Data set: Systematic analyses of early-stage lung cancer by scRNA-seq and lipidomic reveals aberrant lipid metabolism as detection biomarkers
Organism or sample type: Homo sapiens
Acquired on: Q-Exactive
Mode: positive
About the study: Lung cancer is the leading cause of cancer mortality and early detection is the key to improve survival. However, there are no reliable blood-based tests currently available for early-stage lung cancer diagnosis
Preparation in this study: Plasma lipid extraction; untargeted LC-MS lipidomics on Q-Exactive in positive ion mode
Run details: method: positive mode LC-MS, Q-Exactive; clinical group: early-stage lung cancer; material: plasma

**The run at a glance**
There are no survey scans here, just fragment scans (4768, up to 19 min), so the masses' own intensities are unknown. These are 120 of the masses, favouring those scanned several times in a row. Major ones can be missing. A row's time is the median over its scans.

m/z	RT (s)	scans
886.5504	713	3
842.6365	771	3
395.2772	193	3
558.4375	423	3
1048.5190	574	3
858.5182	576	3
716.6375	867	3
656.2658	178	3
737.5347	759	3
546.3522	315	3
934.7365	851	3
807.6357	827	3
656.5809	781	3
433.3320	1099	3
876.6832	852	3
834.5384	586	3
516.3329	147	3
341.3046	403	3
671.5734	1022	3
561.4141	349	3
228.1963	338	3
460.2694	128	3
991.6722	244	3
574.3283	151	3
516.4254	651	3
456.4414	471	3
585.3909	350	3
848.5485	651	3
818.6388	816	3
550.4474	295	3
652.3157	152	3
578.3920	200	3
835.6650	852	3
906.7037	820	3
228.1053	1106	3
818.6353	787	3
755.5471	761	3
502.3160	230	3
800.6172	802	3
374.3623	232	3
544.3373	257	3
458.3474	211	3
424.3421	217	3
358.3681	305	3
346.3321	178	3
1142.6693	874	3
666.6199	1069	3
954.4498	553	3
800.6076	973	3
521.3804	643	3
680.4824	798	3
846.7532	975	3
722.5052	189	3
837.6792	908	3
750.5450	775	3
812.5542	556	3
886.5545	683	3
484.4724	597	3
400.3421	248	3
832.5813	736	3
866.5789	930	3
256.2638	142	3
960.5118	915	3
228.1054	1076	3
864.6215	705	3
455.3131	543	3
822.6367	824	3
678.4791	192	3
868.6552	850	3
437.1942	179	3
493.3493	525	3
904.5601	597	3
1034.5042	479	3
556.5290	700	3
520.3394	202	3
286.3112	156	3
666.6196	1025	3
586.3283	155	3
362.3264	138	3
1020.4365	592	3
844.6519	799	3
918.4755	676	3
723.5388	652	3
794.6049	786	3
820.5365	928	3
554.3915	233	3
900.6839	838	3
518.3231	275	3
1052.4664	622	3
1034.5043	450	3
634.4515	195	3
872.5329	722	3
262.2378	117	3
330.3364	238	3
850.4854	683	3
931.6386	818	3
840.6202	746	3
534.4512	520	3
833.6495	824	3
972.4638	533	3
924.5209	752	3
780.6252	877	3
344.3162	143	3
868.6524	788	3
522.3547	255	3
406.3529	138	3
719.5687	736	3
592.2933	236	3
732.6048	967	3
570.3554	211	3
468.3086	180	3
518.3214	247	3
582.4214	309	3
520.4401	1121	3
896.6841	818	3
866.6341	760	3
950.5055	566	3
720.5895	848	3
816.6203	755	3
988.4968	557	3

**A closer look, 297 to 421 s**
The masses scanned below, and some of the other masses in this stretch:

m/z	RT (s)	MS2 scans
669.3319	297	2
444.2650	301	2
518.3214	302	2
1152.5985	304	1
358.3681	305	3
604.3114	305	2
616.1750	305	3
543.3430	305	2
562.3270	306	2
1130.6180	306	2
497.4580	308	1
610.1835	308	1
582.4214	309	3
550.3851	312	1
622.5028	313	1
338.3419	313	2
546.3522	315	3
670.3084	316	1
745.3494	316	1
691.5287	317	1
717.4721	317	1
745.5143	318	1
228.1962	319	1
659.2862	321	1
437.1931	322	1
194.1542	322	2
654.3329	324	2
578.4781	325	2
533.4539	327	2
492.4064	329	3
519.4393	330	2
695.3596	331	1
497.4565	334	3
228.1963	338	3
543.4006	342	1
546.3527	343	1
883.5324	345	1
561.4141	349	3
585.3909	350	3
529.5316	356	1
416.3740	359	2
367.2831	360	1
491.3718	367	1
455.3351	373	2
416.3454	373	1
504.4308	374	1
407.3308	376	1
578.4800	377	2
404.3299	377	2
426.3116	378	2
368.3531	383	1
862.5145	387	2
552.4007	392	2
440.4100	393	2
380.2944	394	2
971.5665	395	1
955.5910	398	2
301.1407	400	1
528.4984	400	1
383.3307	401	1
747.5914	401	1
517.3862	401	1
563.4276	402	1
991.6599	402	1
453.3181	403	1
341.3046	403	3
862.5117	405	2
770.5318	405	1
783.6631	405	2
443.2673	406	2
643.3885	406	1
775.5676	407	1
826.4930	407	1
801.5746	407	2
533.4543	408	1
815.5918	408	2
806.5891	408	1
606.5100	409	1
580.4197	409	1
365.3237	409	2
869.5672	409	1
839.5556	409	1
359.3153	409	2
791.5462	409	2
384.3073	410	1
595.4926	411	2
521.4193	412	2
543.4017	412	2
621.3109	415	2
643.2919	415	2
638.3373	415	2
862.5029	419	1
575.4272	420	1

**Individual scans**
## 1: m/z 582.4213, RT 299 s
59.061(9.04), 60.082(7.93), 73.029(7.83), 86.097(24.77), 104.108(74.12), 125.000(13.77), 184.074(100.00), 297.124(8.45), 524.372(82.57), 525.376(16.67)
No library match. No formula scored well. By mass alone: 104.108 C5H14NO+, 86.097 C5H12N+, 73.029 C3H5O2+, 60.082 C3H10N+, 59.061 C2H7N2+.

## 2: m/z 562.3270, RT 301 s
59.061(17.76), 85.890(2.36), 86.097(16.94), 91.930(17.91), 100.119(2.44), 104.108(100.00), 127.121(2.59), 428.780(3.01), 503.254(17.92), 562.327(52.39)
A weak lead: LPC 18:0, C26H54NO7P, [M+K]+.
Peaks:
- 86.097 C5H12N+
- 104.108 C5H14NO+
- 503.254 C23H45KO7P+ (loss of C3H9N)
- 562.327 C26H54KNO7P+ (precursor)

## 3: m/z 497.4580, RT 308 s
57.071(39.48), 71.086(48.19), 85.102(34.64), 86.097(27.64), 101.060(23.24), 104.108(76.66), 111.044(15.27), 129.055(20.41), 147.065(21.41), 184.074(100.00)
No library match. No formula scored well. By mass alone: 104.108 C5H14NO+, 86.097 C5H12N+, 85.102 C6H13+, 71.086 C5H11+, 57.071 C4H9+.

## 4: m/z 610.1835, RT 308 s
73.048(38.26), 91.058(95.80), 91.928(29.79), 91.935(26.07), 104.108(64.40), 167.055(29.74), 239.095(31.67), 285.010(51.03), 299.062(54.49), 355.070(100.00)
Reads as siloxane background ion.

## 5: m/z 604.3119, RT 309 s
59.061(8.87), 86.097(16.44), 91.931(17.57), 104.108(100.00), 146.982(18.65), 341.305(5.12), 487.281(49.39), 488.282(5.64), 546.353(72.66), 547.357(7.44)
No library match. No formula scored well. By mass alone: 104.108 C5H14NO+, 86.097 C5H12N+, 59.061 C2H7N2+.

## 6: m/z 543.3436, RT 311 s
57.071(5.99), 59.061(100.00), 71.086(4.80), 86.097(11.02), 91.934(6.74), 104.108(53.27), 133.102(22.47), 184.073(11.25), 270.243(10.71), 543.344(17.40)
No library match. Candidate ion formulas, none certain: C31H47N2O6+, score 0.18. By mass alone: 133.102 C10H13+, 104.108 C5H14NO+, 86.097 C5H12N+, 59.061 C2H7N2+, 57.071 C4H9+.

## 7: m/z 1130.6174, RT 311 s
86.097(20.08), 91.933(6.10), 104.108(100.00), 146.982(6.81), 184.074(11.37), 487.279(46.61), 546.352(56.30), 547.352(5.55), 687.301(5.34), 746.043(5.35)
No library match. No formula scored well. By mass alone: 104.108 C5H14NO+, 86.097 C5H12N+.

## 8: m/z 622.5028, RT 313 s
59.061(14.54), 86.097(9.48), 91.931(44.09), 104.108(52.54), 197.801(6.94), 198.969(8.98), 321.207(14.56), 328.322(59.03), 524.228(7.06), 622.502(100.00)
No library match. No formula scored well. By mass alone: 104.108 C5H14NO+, 86.097 C5H12N+, 59.061 C2H7N2+.

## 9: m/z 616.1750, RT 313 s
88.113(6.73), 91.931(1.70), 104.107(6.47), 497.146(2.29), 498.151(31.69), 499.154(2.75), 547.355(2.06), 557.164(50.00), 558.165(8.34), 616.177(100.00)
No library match. No formula scored well. By mass alone: 104.107 C5H14NO+, 88.113 C5H14N+.

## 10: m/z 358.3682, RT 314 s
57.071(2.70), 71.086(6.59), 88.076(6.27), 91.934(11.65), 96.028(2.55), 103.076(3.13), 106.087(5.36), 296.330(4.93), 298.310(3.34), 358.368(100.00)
Ion formula C22H48NO2+; adduct and structure open.
Peaks:
- 57.071 C4H9+
- 71.086 C5H11+
- 103.076 C5H11O2+
- 296.330 C20H42N+ (loss of C2H6O2)
- 298.310 C19H40NO+ (loss of C3H8O)
- 358.368 C22H48NO2+ (precursor)

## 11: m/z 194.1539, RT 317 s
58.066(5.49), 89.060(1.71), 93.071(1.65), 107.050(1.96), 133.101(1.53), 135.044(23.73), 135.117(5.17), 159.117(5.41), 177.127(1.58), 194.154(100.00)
Likely formula C12H19NO ([M+H]+, ion C12H20NO+).

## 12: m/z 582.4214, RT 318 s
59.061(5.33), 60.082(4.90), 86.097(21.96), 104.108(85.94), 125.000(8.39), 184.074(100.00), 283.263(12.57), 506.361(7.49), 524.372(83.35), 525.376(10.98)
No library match. No formula scored well. By mass alone: 104.108 C5H14NO+, 86.097 C5H12N+, 59.061 C2H7N2+.

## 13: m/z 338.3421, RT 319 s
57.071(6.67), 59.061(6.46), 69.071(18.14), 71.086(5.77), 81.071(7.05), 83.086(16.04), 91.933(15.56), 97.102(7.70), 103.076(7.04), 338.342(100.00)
A weak lead: FA 22:1 amide, C22H43NO, [M+H]+.
Peaks:
- 57.071 C4H9+
- 69.071 C5H9+
- 71.086 C5H11+
- 81.071 C6H9+
- 83.086 C6H11+
- 97.102 C7H13+
- 338.342 C22H44NO+ (precursor)

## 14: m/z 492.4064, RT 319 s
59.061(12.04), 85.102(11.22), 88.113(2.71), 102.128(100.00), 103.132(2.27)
Ion formula probably C30H54NO4+.
Peaks:
- 85.102 C6H13+
- 102.128 C6H16N+

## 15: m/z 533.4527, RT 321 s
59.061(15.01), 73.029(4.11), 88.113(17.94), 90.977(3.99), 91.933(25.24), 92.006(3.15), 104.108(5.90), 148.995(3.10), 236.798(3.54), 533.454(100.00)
Ion formula C32H62NaO4+; adduct and structure open. Another ion of the same compound would help confirm this.

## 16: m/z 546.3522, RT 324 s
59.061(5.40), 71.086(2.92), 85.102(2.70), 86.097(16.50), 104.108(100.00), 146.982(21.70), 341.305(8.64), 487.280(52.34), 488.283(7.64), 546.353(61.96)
Likely formula C26H54NO7P ([M+Na]+, ion C26H54NNaO7P+). Likely class: Glycerophospholipids.
Peaks:
- 86.097 C5H12N+
- 104.108 C5H14NO+
- 146.982 C2H5NaO4P+
- 341.305 C21H41O3+
- 487.280 C23H45NaO7P+ (loss of C3H9N)
- 546.353 C26H54NNaO7P+ (precursor)

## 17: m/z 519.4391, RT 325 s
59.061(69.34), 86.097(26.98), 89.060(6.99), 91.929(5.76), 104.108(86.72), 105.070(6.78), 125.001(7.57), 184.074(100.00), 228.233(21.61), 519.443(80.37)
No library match. No formula scored well. By mass alone: 105.070 C8H9+, 104.108 C5H14NO+, 89.060 C4H9O2+, 86.097 C5H12N+, 59.061 C2H7N2+.

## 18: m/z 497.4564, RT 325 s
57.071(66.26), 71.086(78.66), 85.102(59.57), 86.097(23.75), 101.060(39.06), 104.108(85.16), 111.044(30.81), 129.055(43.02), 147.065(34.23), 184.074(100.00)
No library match. No formula scored well. By mass alone: 104.108 C5H14NO+, 86.097 C5H12N+, 85.102 C6H13+, 71.086 C5H11+, 57.071 C4H9+.

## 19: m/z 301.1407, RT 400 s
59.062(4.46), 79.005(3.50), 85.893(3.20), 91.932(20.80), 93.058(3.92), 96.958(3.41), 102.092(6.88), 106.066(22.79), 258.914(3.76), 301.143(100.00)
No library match. No formula scored well. By mass alone: 106.066 C7H8N+, 59.062 C2H7N2+.

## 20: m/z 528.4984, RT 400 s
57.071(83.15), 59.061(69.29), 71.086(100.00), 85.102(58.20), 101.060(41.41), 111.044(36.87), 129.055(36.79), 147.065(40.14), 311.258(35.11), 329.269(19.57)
Likely formula C32H62O4 ([M+NH4]+, ion C32H66NO4+). Likely class: Fatty Acyls.
Chance of each structure for C32H62O4 [M+NH4]+:
- bis(11-methyldodecyl) hexanedioate, CC(C)CCCCCCCCCCOC(=O)CCCCC(=O)OCCCCCCCCCCC(C)C: 16%
- ditridecyl hexanedioate, CCCCCCCCCCCCCOC(=O)CCCCC(=O)OCCCCCCCCCCCCC: 12%
- other: 72%
Peaks:
- 57.071 C4H9+
- 71.086 C5H11+
- 85.102 C6H13+
- 101.060 C5H9O2+
- 111.044 C6H7O2+
- 129.055 C6H9O3+
- 147.065 C6H11O4+
- 329.269 C19H37O4+ (loss of C13H29N)

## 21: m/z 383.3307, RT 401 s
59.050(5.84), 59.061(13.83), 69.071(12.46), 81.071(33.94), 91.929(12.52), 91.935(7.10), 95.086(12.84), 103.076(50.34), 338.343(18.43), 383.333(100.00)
Ion formula C27H43O+; adduct and structure open. A better scan would help confirm this.

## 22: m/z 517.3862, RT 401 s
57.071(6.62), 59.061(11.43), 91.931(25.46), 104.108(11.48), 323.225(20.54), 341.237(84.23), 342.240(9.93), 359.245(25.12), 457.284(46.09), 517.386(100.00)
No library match. No formula scored well. By mass alone: 104.108 C5H14NO+, 59.061 C2H7N2+, 57.071 C4H9+.

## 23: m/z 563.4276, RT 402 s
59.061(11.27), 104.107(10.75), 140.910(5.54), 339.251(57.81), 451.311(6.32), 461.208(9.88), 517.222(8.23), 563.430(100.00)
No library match. No formula scored well. By mass alone: 104.107 C5H14NO+, 59.061 C2H7N2+.

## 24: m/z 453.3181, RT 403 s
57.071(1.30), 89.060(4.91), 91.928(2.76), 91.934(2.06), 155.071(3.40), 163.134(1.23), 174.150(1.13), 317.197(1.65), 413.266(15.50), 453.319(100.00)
Ion formula probably C24H46NaO6+. A better scan would help confirm this.

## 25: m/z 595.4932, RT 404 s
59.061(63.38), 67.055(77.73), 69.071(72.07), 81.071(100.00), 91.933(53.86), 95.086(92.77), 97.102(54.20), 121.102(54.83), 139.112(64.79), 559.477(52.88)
The ion is best explained as C36H67O6+.
Peaks:
- 67.055 C5H7+
- 69.071 C5H9+
- 81.071 C6H9+
- 95.086 C7H11+
- 97.102 C7H13+
- 121.102 C9H13+
- 139.112 C9H15O+
- 559.477 C36H63O4+ (loss of 2 H2O)

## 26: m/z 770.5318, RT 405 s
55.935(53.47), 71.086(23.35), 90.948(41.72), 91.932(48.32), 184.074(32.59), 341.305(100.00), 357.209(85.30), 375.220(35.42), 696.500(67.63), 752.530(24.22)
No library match. No formula scored well. By mass alone: 71.086 C5H11+.

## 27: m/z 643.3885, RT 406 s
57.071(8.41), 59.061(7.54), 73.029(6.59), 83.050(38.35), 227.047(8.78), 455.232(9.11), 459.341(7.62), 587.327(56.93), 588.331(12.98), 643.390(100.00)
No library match. No formula scored well. Precursor loses C4H8 to 587.327. By mass alone: 73.029 C3H5O2+, 59.061 C2H7N2+, 57.071 C4H9+.

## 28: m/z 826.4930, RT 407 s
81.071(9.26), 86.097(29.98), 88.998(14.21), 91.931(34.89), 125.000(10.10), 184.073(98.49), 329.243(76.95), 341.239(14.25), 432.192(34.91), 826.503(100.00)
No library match. No formula scored well. By mass alone: 86.097 C5H12N+, 81.071 C6H9+.

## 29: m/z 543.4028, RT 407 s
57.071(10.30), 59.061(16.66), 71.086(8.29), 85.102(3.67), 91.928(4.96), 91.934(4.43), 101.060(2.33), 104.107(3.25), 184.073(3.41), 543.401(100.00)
Ion formula probably C32H56NaO5+. Another ion of the same compound would help confirm this.

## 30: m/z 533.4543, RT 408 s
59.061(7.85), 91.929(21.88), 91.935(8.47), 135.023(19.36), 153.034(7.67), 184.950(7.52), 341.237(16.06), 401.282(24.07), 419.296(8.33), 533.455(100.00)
Ion formula C32H62NaO4+; adduct and structure open. Another ion of the same compound would help confirm this.

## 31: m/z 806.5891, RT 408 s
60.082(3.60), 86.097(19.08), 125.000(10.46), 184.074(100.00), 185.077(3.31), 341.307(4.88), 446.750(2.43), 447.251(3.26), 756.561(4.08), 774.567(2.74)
A weak lead: PC 35:1;O2, C43H84NO10P, [M+H]+.
Peaks:
- 86.097 C5H12N+
- 125.000 C2H6O4P+
- 184.074 C5H15NO4P+
- 341.307 C21H41O3+

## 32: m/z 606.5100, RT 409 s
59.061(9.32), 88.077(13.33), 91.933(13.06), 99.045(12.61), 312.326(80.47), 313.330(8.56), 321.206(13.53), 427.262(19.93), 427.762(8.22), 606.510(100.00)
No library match. No formula scored well. By mass alone: 88.077 C4H10NO+, 59.061 C2H7N2+.

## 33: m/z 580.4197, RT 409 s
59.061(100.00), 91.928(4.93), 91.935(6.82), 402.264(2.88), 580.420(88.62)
Ion formula C31H59NNaO7+; adduct and structure open. Another ion of the same compound would help confirm this. Some main peaks are unassigned, so the spectrum may be mixed.

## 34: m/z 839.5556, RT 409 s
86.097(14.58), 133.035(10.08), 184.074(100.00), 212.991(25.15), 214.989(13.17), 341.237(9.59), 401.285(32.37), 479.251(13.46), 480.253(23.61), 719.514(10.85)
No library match. No formula scored well. By mass alone: 86.097 C5H12N+.

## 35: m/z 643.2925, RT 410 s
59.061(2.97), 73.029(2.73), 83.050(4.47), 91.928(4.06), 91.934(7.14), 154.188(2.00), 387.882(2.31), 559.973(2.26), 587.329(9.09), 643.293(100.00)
Ion formula probably C33H50NaO7P2+. Another ion of the same compound would help confirm this.

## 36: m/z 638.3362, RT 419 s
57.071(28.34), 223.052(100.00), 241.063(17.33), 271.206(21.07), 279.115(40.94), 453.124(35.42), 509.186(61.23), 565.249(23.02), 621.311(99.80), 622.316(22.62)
Tentatively CC(C)(C)c1ccc(OP2OCC3(CO2)COP(=O)(Oc2ccc(C(C)(C)C)cc2C(C)(C)C)OC3)c(C(C)(C)C)c1 (C33H50O7P2, [M+NH4]+).
Chance of each structure for C33H50O7P2 [M+NH4]+:
- CC(C)(C)c1ccc(OP2OCC3(CO2)COP(=O)(Oc2ccc(C(C)(C)C)cc2C(C)(C)C)OC3)c(C(C)(C)C)c1: 55%
- other: 45%
Peaks:
- 57.071 C4H9+
- 241.063 C11H14O4P+
- 271.206 C19H27O+
- 453.124 C21H27O7P2+ (loss of C12H27N)
- 509.186 C25H35O7P2+ (loss of C8H19N)
- 565.249 C29H43O7P2+ (loss of C4H11N)
- 621.311 C33H51O7P2+ (loss of NH3)

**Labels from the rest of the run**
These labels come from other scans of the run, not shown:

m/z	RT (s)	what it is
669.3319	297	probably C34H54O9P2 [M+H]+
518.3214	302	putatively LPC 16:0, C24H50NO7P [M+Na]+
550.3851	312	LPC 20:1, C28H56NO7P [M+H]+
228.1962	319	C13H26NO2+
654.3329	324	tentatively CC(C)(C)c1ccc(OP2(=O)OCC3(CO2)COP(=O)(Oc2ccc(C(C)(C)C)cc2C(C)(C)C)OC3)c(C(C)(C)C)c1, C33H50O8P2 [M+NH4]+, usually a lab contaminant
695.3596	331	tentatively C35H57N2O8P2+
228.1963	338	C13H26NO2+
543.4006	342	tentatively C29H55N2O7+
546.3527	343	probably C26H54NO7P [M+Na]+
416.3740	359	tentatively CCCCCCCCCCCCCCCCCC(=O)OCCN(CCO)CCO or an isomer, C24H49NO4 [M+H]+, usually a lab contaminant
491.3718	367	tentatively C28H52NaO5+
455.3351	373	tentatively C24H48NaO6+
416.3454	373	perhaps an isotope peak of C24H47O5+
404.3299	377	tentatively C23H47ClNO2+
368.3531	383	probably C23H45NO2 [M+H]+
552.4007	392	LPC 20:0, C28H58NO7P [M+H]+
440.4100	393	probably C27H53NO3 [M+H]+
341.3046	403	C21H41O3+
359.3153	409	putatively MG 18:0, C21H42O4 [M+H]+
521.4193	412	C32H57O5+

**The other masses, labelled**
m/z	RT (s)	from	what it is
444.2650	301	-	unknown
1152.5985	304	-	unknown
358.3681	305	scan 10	C22H48NO2+
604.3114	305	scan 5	unknown
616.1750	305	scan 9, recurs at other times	unknown (perhaps background, or a peak's tail)
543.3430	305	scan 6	unknown
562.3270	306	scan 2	tentatively LPC 18:0, C26H54NO7P [M+K]+
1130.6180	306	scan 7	unknown
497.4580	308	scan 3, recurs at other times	unknown (perhaps background, or a peak's tail)
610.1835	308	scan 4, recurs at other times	probably a siloxane background ion (perhaps background, or a peak's tail)
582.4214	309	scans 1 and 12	unknown
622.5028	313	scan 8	unknown
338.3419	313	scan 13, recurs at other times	tentatively FA 22:1 amide, C22H43NO [M+H]+, usually a lab contaminant (perhaps background, or a peak's tail)
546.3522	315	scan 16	probably C26H54NO7P [M+Na]+
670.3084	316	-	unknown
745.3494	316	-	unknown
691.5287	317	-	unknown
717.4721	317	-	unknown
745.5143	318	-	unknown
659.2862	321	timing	probably [M+Na]+ of the molecule that gives 654.3329 (C33H50O8P2), usually a lab contaminant
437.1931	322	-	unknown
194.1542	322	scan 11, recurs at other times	probably C12H19NO [M+H]+ (perhaps background, or a peak's tail)
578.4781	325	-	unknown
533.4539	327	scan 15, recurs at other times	probably C32H62NaO4+ (perhaps background, or a peak's tail)
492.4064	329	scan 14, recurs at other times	tentatively C30H54NO4+ (perhaps background, or a peak's tail)
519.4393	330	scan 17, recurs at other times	unknown (perhaps background, or a peak's tail)
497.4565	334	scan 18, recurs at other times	unknown (perhaps background, or a peak's tail)
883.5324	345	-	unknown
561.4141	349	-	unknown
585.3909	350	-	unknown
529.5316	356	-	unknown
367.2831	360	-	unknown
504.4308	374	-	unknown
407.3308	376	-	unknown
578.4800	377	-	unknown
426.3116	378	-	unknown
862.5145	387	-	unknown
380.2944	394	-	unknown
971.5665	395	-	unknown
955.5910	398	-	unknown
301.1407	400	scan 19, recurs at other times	unknown (perhaps background, or a peak's tail)
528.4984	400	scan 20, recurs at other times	probably C32H62O4 [M+NH4]+ (perhaps background, or a peak's tail)
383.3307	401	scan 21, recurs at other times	probably C27H43O+ (perhaps background, or a peak's tail)
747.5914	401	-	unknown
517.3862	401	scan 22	unknown
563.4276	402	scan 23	unknown
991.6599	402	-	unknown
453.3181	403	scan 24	tentatively C24H46NaO6+
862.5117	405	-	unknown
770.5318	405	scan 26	unknown
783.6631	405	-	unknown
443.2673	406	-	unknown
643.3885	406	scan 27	unknown
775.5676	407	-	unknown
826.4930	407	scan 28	unknown
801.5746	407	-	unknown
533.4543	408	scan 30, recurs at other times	probably C32H62NaO4+ (perhaps background, or a peak's tail)
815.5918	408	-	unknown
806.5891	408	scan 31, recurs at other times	tentatively PC 35:1;O2, C43H84NO10P [M+H]+ (perhaps background, or a peak's tail)
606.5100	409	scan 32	unknown
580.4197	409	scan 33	probably C31H59NNaO7+ (the spectrum may be mixed)
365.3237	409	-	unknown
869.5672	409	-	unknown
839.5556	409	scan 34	unknown
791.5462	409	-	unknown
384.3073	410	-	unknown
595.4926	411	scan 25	C36H67O6+
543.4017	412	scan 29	tentatively C32H56NaO5+
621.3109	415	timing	probably [M+H]+ of the molecule that gives 638.3373 (C33H50O7P2), usually a lab contaminant
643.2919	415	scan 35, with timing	probably [M+Na]+ of the molecule that gives 638.3373 (C33H50O7P2), usually a lab contaminant
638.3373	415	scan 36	tentatively CC(C)(C)c1ccc(OP2OCC3(CO2)COP(=O)(Oc2ccc(C(C)(C)C)cc2C(C)(C)C)OC3)c(C(C)(C)C)c1, C33H50O7P2 [M+NH4]+, usually a lab contaminant
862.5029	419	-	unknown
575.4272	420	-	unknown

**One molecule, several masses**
- At 324 s, 2 masses probably come from one molecule, tentatively CC(C)(C)c1ccc(OP2(=O)OCC3(CO2)COP(=O)(Oc2ccc(C(C)(C)C)cc2C(C)(C)C)OC3)c(C(C)(C)C)c1 (C33H50O8P2), usually a lab contaminant: 654.3329 [M+NH4]+ and 659.2862 [M+Na]+.
- At 415 s, 3 masses probably come from one molecule, tentatively CC(C)(C)c1ccc(OP2OCC3(CO2)COP(=O)(Oc2ccc(C(C)(C)C)cc2C(C)(C)C)OC3)c(C(C)(C)C)c1 (C33H50O7P2), usually a lab contaminant: 638.3373 [M+NH4]+, 621.3109 [M+H]+ and 643.2919 [M+Na]+.